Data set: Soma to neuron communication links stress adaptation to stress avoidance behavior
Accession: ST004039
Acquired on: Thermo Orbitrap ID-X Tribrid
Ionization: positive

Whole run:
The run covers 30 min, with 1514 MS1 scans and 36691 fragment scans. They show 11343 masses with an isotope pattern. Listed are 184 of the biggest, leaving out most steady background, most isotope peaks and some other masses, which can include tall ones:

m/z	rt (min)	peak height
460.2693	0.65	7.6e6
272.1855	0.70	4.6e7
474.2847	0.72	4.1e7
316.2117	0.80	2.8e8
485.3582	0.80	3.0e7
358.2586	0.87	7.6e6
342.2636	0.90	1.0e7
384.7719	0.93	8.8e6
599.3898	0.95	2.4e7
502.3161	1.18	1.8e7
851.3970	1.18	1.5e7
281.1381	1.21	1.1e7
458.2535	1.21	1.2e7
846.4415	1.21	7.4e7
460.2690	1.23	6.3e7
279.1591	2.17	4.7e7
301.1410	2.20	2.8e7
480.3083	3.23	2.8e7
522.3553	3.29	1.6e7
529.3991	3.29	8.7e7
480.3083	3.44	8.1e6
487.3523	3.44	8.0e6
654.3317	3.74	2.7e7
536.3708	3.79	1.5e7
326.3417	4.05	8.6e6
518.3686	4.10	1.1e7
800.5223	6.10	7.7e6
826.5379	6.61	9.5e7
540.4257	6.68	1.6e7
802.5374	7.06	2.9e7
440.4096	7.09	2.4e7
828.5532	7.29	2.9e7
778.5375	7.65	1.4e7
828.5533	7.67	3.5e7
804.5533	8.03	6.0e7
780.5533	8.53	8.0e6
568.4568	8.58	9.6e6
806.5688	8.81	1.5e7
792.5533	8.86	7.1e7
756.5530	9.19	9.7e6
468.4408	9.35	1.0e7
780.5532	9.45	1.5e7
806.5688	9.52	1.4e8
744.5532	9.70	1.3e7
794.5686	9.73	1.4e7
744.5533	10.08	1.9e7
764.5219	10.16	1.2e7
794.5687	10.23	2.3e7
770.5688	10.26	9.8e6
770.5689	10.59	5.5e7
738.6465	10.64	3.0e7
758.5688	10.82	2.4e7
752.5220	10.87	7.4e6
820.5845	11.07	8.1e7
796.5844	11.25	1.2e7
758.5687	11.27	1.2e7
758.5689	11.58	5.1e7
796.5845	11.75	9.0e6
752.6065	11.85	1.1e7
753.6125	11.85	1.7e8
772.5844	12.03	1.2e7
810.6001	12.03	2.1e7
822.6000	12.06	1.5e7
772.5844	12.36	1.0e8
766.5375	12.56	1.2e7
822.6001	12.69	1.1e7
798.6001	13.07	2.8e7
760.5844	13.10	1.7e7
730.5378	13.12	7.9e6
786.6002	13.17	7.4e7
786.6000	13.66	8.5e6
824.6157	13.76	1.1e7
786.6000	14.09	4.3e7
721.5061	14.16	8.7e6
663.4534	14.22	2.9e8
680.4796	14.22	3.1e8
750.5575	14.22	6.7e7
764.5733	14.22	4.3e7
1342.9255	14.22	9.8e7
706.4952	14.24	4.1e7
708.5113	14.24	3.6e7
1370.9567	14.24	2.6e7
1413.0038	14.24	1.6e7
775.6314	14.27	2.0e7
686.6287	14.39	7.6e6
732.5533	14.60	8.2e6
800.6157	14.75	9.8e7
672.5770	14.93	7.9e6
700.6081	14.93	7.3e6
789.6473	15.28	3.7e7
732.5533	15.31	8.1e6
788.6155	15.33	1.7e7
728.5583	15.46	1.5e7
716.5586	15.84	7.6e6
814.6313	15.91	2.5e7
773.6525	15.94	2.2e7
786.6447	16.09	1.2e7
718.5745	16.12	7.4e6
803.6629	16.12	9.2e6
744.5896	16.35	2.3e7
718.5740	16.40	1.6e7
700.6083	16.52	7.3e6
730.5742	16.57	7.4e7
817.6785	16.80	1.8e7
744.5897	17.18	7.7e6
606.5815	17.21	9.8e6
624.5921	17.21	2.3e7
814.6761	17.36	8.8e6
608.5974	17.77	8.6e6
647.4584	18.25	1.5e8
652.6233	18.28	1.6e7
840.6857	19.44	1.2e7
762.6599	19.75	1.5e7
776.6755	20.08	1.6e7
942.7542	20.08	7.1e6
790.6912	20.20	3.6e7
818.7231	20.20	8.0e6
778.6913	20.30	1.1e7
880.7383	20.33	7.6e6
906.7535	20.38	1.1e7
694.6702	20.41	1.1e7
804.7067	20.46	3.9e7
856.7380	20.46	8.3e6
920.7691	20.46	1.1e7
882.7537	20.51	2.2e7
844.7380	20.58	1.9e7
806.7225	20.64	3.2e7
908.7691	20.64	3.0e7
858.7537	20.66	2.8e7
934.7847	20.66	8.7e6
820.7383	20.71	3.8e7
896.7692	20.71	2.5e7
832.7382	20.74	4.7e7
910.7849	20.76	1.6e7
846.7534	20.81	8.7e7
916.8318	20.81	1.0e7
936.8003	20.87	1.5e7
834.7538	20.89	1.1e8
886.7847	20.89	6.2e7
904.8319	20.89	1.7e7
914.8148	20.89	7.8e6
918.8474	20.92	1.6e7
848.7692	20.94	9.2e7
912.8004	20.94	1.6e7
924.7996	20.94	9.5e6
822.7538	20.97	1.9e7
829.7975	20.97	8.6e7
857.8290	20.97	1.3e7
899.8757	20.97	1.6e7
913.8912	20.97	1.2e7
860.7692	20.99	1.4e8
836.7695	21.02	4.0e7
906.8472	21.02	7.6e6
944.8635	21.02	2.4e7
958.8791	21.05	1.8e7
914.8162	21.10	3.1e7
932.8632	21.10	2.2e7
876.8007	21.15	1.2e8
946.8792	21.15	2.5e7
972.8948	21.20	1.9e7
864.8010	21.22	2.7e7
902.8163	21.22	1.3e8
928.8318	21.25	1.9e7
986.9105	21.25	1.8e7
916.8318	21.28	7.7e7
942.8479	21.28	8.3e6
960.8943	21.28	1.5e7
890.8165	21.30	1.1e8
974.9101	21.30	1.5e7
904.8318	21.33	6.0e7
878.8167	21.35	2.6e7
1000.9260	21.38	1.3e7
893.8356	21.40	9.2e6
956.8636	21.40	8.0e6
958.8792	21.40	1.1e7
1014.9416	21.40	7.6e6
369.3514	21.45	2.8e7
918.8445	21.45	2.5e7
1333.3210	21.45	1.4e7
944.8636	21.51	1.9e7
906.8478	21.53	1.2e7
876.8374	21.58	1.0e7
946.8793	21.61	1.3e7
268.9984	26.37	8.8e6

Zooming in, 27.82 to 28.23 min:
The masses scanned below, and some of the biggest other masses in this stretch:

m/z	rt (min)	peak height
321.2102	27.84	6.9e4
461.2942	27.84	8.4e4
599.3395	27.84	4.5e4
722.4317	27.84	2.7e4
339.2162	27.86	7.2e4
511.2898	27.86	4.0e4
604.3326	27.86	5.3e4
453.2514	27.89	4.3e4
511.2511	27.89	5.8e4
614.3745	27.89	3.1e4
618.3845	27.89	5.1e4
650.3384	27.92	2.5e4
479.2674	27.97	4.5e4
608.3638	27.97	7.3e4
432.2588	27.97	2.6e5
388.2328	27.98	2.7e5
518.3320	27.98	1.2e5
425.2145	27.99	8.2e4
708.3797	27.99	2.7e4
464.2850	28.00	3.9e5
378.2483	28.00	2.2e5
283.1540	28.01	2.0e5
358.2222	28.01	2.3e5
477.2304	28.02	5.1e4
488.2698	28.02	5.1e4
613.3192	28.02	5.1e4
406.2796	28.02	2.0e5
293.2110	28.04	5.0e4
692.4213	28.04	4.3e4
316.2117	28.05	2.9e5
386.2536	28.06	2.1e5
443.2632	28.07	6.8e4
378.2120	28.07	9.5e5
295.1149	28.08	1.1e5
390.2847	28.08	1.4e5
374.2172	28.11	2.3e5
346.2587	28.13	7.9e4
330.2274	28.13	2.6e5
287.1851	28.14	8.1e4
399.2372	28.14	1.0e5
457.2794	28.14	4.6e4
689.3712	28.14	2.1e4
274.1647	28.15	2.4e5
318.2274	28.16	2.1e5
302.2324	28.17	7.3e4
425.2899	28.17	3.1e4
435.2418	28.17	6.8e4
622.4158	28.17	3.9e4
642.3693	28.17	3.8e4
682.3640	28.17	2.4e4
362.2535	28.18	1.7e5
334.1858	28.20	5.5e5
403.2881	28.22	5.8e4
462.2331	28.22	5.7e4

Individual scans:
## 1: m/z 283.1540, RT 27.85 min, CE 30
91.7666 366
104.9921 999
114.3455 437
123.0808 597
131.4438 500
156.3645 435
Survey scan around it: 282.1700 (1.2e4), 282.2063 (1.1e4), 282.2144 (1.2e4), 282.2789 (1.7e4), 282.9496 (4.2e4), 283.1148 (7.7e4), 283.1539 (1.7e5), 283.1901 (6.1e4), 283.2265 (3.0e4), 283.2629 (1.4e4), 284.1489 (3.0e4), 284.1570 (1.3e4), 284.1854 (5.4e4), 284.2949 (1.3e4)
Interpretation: Ion formula probably C15H23O5+. This ion alone may not settle the call. Some main peaks are unassigned, so the spectrum may be mixed. The spectrum may be mixed.

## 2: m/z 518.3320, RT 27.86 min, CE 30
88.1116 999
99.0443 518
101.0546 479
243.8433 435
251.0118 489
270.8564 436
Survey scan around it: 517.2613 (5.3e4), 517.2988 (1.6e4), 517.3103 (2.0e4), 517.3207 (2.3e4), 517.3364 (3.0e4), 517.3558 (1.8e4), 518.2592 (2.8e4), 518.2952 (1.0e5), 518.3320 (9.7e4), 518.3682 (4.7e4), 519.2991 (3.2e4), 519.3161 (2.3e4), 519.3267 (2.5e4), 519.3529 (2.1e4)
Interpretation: Ion formula probably C26H48NO9+. The spectrum may be mixed.

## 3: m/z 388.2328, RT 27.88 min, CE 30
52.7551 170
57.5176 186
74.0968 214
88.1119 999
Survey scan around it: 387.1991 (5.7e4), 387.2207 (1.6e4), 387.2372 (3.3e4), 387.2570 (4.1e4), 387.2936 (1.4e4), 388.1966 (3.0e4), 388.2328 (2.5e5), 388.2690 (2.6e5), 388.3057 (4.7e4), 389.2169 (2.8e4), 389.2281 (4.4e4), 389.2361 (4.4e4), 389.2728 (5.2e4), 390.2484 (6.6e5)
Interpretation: Ion formula probably C19H34NO7+. This scan alone may not settle the call. The spectrum may be mixed.
Fragment ions:
m/z 88.1119 C5H14N+
m/z 74.0968 C4H12N+

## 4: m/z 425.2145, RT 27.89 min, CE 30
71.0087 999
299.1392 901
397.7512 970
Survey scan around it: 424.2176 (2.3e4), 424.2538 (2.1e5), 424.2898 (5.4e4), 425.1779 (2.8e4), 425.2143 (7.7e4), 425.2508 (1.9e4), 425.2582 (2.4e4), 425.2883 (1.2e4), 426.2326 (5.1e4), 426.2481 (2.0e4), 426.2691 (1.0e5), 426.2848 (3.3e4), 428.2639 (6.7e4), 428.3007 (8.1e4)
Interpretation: Ion formula probably C20H34NaO8+. This ion alone may not settle the call. Some main peaks are unassigned, so the spectrum may be mixed. The spectrum may be mixed.

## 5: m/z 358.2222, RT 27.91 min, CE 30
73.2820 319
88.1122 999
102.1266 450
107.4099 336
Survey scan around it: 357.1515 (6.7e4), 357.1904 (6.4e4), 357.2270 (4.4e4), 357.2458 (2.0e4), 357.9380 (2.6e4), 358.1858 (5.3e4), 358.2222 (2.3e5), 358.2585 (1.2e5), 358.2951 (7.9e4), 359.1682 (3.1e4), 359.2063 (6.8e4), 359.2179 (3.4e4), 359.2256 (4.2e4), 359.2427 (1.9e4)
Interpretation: Ion formula probably C18H32NO6+. This scan alone may not settle the call. The spectrum may be mixed.
Fragment ions:
m/z 102.1266 C6H16N+
m/z 88.1122 C5H14N+

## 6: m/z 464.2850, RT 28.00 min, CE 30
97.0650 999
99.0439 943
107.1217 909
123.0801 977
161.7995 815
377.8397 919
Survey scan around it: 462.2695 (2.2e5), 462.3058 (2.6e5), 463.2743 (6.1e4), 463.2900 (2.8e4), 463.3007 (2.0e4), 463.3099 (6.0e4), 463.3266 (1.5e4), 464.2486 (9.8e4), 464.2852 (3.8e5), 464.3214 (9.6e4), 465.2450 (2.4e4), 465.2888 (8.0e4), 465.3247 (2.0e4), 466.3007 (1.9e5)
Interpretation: Ion C22H42NO9+, likely [M+NH4]+ of C22H38O9; structure open. This scan alone may not settle the call.
Fragment ions:
m/z 123.0801 C8H11O+
m/z 99.0439 C5H7O2+
m/z 97.0650 C6H9O+

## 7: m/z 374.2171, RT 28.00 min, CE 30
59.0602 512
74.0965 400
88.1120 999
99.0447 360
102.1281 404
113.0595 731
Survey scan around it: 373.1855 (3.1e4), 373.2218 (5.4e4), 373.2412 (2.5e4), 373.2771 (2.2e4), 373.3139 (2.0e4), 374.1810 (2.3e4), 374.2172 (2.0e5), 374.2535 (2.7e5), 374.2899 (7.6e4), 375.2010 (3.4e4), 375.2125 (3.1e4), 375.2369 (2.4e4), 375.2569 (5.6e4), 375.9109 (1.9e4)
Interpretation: Ion formula probably C18H32NO7+. This scan alone may not settle the call. The spectrum may be mixed.
Fragment ions:
m/z 113.0595 C6H9O2+
m/z 102.1281 C6H16N+
m/z 99.0447 C5H7O2+
m/z 88.1120 C5H14N+
m/z 74.0965 C4H12N+

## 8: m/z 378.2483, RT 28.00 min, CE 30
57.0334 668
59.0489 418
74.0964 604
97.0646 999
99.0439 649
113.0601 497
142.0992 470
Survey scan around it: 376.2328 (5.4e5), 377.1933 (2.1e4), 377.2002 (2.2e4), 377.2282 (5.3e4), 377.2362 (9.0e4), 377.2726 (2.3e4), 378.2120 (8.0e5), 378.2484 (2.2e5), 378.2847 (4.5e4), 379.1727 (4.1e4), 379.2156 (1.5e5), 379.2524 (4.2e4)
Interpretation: Ion formula probably C18H36NO7+. The spectrum may be mixed.
Fragment ions:
m/z 113.0601 C6H9O2+
m/z 99.0439 C5H7O2+
m/z 97.0646 C6H9O+
m/z 59.0489 C3H7O+
m/z 57.0334 C3H5O+

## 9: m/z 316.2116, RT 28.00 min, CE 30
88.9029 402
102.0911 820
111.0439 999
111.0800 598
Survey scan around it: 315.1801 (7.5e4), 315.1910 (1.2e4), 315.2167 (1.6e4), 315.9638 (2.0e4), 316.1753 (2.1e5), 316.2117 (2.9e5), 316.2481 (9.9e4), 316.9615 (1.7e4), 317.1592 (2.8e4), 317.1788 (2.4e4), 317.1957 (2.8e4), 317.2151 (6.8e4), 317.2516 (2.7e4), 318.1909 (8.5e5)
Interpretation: Ion formula probably C16H30NO5+. The spectrum may be mixed.
Fragment ions:
m/z 111.0800 C7H11O+
m/z 111.0439 C6H7O2+
m/z 102.0911 C5H12NO+

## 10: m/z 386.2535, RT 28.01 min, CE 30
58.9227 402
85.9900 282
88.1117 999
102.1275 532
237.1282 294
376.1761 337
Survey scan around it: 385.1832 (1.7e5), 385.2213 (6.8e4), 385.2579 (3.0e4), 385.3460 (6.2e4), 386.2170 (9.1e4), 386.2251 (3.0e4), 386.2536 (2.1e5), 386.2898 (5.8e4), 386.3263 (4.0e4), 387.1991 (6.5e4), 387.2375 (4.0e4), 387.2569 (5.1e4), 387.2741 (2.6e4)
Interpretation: Ion formula probably C20H36NO6+. The spectrum may be mixed.
Fragment ions:
m/z 102.1275 C6H16N+
m/z 88.1117 C5H14N+

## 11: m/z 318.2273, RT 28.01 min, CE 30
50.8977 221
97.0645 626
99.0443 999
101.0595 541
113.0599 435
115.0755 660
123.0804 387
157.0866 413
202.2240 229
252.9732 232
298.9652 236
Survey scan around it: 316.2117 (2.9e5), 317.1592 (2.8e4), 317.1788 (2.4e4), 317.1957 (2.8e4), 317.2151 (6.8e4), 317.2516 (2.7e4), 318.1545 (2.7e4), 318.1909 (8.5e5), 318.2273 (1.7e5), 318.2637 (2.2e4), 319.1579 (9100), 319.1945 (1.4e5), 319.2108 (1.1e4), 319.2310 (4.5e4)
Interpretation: Ion formula probably C16H32NO5+. The spectrum may be mixed.
Fragment ions:
m/z 157.0866 C8H13O3+ (loss of C8H19NO2)
m/z 123.0804 C8H11O+
m/z 115.0755 C6H11O2+
m/z 113.0599 C6H9O2+
m/z 101.0595 C5H9O2+
m/z 99.0443 C5H7O2+
m/z 97.0645 C6H9O+

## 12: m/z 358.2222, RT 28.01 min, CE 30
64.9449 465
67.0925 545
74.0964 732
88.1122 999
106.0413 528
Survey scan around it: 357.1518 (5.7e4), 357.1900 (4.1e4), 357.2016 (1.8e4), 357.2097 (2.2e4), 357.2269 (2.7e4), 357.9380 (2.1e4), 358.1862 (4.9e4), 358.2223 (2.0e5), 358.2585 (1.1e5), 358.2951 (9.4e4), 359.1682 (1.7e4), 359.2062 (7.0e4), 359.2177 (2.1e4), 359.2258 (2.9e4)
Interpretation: Ion formula probably C18H32NO6+. This scan alone may not settle the call. The spectrum may be mixed.
Fragment ions:
m/z 106.0413 C7H6O+•
m/z 88.1122 C5H14N+
m/z 74.0964 C4H12N+

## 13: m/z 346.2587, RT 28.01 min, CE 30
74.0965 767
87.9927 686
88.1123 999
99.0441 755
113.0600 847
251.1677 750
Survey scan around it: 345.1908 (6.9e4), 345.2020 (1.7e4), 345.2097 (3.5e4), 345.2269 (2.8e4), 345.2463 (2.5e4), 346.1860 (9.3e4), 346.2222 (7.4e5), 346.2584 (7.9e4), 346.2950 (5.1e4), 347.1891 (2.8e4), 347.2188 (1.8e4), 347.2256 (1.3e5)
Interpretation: Ion formula probably C18H36NO5+. This scan alone may not settle the call. The spectrum may be mixed.
Fragment ions:
m/z 113.0600 C6H9O2+
m/z 99.0441 C5H7O2+
m/z 88.1123 C5H14N+
m/z 74.0965 C4H12N+

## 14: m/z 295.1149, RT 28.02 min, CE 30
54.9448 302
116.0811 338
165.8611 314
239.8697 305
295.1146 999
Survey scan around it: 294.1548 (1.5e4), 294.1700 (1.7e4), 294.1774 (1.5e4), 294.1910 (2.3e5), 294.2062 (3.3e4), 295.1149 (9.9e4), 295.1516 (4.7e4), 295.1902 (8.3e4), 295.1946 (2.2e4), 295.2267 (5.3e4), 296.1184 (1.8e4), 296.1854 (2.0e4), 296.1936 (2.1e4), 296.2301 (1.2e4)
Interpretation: The ion is C13H20NaO6+. This ion alone may not settle the call. The spectrum may be mixed.

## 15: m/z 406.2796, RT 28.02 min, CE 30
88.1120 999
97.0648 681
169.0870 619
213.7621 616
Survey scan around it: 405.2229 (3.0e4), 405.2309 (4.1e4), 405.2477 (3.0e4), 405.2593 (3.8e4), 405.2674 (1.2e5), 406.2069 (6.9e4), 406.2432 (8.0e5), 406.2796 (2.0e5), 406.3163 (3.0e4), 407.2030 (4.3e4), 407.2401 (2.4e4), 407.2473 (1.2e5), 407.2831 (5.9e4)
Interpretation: Ion formula probably C20H40NO7+. This scan alone may not settle the call. The spectrum may be mixed.
Fragment ions:
m/z 97.0648 C6H9O+
m/z 88.1120 C5H14N+

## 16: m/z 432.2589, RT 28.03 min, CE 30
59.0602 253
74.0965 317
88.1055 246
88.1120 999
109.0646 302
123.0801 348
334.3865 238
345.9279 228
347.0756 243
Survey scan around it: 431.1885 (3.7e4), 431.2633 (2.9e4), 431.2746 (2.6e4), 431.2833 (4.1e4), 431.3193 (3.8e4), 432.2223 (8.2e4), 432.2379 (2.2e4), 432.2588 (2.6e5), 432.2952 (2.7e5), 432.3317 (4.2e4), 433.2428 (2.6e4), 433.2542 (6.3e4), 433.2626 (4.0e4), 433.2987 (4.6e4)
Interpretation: Small ions: 123.0801 C8H11O+, 109.0646 C7H9O+, 88.1120 C5H14N+, 74.0965 C4H12N+, 59.0602 C2H7N2+. The spectrum may be mixed.

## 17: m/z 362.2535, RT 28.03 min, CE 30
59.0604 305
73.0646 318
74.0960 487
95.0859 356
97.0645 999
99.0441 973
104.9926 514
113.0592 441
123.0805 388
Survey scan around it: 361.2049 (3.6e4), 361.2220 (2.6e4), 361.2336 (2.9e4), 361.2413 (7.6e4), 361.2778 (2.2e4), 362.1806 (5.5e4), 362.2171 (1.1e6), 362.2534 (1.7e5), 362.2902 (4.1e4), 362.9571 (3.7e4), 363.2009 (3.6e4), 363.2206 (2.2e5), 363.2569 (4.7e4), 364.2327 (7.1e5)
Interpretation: Ion formula probably C18H36NO6+. The spectrum may be mixed.
Fragment ions:
m/z 123.0805 C8H11O+
m/z 113.0592 C6H9O2+
m/z 99.0441 C5H7O2+
m/z 97.0645 C6H9O+
m/z 95.0859 C7H11+
m/z 74.0960 C4H12N+
m/z 73.0646 C4H9O+

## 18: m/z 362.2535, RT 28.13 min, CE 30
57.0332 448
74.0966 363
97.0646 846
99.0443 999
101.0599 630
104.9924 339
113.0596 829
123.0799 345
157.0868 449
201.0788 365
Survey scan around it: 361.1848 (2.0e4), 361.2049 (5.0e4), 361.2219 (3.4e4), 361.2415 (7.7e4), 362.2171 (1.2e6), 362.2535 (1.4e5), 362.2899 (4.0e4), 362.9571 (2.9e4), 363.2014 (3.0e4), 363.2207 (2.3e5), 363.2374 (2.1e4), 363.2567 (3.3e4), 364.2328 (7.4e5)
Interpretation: The ion is C18H36NO6+.
Fragment ions:
m/z 123.0799 C8H11O+
m/z 113.0596 C6H9O2+
m/z 101.0599 C5H9O2+
m/z 99.0443 C5H7O2+
m/z 97.0646 C6H9O+
m/z 74.0966 C4H12N+
m/z 57.0332 C3H5O+

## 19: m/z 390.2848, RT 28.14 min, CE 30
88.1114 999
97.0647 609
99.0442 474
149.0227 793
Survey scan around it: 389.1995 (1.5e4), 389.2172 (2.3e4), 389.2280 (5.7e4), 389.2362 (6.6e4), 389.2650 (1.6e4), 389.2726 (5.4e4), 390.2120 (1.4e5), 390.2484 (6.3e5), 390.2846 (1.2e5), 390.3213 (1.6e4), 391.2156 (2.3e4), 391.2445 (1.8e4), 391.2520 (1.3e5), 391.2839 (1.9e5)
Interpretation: The ion is C20H40NO6+. This ion alone may not settle the call.
Fragment ions:
m/z 149.0227 C8H5O3+
m/z 99.0442 C5H7O2+
m/z 97.0647 C6H9O+
m/z 88.1114 C5H14N+

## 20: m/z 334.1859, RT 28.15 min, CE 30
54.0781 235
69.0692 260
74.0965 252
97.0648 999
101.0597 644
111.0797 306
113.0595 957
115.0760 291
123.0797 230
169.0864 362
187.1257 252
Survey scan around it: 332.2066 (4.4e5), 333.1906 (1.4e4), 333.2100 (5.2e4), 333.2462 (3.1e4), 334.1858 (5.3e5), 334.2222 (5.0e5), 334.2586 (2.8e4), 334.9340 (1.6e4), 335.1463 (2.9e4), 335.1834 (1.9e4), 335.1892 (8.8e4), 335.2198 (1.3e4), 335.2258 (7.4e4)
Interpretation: The ion is C15H28NO7+.
Fragment ions:
m/z 169.0864 C9H13O3+ (loss of C6H15NO4)
m/z 123.0797 C8H11O+
m/z 115.0760 C6H11O2+
m/z 113.0595 C6H9O2+
m/z 111.0797 C7H11O+
m/z 101.0597 C5H9O2+
m/z 97.0648 C6H9O+
m/z 69.0692 C5H9+

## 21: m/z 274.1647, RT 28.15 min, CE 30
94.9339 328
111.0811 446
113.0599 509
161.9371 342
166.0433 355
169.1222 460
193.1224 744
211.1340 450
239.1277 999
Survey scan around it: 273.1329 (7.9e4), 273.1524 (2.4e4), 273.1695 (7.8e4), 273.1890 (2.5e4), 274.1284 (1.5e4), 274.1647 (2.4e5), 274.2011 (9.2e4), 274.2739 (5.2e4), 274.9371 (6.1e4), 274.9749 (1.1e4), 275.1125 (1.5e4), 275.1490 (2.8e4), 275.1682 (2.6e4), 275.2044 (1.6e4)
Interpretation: Ion C13H24NO5+, likely [M+NH4]+ of C13H20O5; structure open.
Fragment ions:
m/z 239.1277 C13H19O4+ (loss of H2O + NH3)
m/z 193.1224 C12H17O2+
m/z 169.1222 C10H17O2+ (loss of C3H7NO3)
m/z 113.0599 C6H9O2+ (loss of C7H15NO3)
m/z 111.0811 C7H11O+ (loss of C6H13NO4)

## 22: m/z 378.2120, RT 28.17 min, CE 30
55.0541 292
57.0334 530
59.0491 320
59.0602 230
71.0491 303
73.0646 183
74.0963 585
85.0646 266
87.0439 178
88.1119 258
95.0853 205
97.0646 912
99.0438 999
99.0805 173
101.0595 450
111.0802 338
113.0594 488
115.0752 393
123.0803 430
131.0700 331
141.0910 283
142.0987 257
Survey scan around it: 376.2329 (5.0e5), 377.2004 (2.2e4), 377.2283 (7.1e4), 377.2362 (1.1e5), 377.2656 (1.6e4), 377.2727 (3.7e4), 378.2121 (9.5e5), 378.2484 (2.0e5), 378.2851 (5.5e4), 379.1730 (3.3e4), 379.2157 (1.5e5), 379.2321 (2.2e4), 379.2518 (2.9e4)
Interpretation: The ion is C17H32NO8+.
Fragment ions:
m/z 141.0910 C8H13O2+
m/z 131.0700 C6H11O3+
m/z 123.0803 C8H11O+
m/z 115.0752 C6H11O2+
m/z 113.0594 C6H9O2+
m/z 111.0802 C7H11O+
m/z 101.0595 C5H9O2+
m/z 99.0805 C6H11O+
m/z 99.0438 C5H7O2+
m/z 97.0646 C6H9O+
m/z 95.0853 C7H11+
m/z 87.0439 C4H7O2+
m/z 85.0646 C5H9O+
m/z 73.0646 C4H9O+
m/z 71.0491 C4H7O+
m/z 59.0491 C3H7O+
m/z 57.0334 C3H5O+
m/z 55.0541 C4H7+

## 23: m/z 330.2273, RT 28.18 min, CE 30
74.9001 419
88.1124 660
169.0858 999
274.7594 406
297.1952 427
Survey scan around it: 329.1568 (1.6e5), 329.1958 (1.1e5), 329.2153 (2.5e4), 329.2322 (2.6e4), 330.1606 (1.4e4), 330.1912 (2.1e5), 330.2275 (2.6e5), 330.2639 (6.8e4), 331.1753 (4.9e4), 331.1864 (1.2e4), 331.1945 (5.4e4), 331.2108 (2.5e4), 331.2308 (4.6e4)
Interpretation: The ion is C17H32NO5+.
Fragment ions:
m/z 169.0858 C9H13O3+ (loss of C8H19NO2)
m/z 88.1124 C5H14N+

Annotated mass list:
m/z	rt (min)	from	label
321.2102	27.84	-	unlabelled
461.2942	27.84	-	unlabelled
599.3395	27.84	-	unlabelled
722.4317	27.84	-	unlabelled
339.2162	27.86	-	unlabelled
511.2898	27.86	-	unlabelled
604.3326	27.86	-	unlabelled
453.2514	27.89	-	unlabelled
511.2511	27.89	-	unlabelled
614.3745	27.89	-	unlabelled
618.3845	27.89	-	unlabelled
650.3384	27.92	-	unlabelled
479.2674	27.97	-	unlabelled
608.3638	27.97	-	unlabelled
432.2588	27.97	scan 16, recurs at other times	unlabelled (perhaps background, or a peak's tail)
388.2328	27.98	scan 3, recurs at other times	tentatively C19H34NO7+ (the spectrum may be mixed) (perhaps background, or a peak's tail)
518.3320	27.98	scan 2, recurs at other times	tentatively C26H48NO9+ (the spectrum may be mixed) (perhaps background, or a peak's tail)
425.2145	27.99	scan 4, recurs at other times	tentatively C20H34NaO8+ (the spectrum may be mixed) (perhaps background, or a peak's tail)
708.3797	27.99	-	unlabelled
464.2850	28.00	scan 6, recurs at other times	probably C22H38O9 [M+NH4]+ (perhaps background, or a peak's tail)
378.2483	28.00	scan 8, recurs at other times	tentatively C18H36NO7+ (the spectrum may be mixed) (perhaps background, or a peak's tail)
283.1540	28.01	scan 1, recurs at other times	tentatively C15H23O5+ (the spectrum may be mixed) (perhaps background, or a peak's tail)
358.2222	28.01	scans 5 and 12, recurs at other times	tentatively C18H32NO6+ (the spectrum may be mixed) (perhaps background, or a peak's tail)
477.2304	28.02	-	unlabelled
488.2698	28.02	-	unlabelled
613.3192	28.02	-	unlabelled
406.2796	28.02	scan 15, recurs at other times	tentatively C20H40NO7+ (the spectrum may be mixed) (perhaps background, or a peak's tail)
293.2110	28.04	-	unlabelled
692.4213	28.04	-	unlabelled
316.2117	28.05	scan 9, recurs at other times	tentatively C16H30NO5+ (the spectrum may be mixed) (perhaps background, or a peak's tail)
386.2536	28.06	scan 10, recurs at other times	tentatively C20H36NO6+ (the spectrum may be mixed) (perhaps background, or a peak's tail)
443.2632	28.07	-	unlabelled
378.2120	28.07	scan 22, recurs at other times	C17H32NO8+ (perhaps background, or a peak's tail)
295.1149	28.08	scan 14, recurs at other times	probably C13H20NaO6+ (the spectrum may be mixed) (perhaps background, or a peak's tail)
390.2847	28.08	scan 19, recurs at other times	probably C20H40NO6+ (perhaps background, or a peak's tail)
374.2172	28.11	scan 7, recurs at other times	tentatively C18H32NO7+ (the spectrum may be mixed) (perhaps background, or a peak's tail)
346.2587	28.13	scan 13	tentatively C18H36NO5+ (the spectrum may be mixed)
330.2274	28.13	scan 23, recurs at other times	C17H32NO5+ (perhaps background, or a peak's tail)
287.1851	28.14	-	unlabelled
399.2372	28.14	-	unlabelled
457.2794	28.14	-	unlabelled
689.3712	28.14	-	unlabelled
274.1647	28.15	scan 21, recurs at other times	probably C13H20O5 [M+NH4]+ (perhaps background, or a peak's tail)
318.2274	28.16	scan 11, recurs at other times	tentatively C16H32NO5+ (the spectrum may be mixed) (perhaps background, or a peak's tail)
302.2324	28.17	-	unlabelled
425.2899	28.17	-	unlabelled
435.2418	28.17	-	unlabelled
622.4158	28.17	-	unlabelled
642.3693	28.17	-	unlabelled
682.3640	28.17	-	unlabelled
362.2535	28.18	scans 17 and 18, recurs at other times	tentatively C18H36NO6+ (the spectrum may be mixed) (perhaps background, or a peak's tail)
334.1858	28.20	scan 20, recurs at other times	C15H28NO7+ (perhaps background, or a peak's tail)
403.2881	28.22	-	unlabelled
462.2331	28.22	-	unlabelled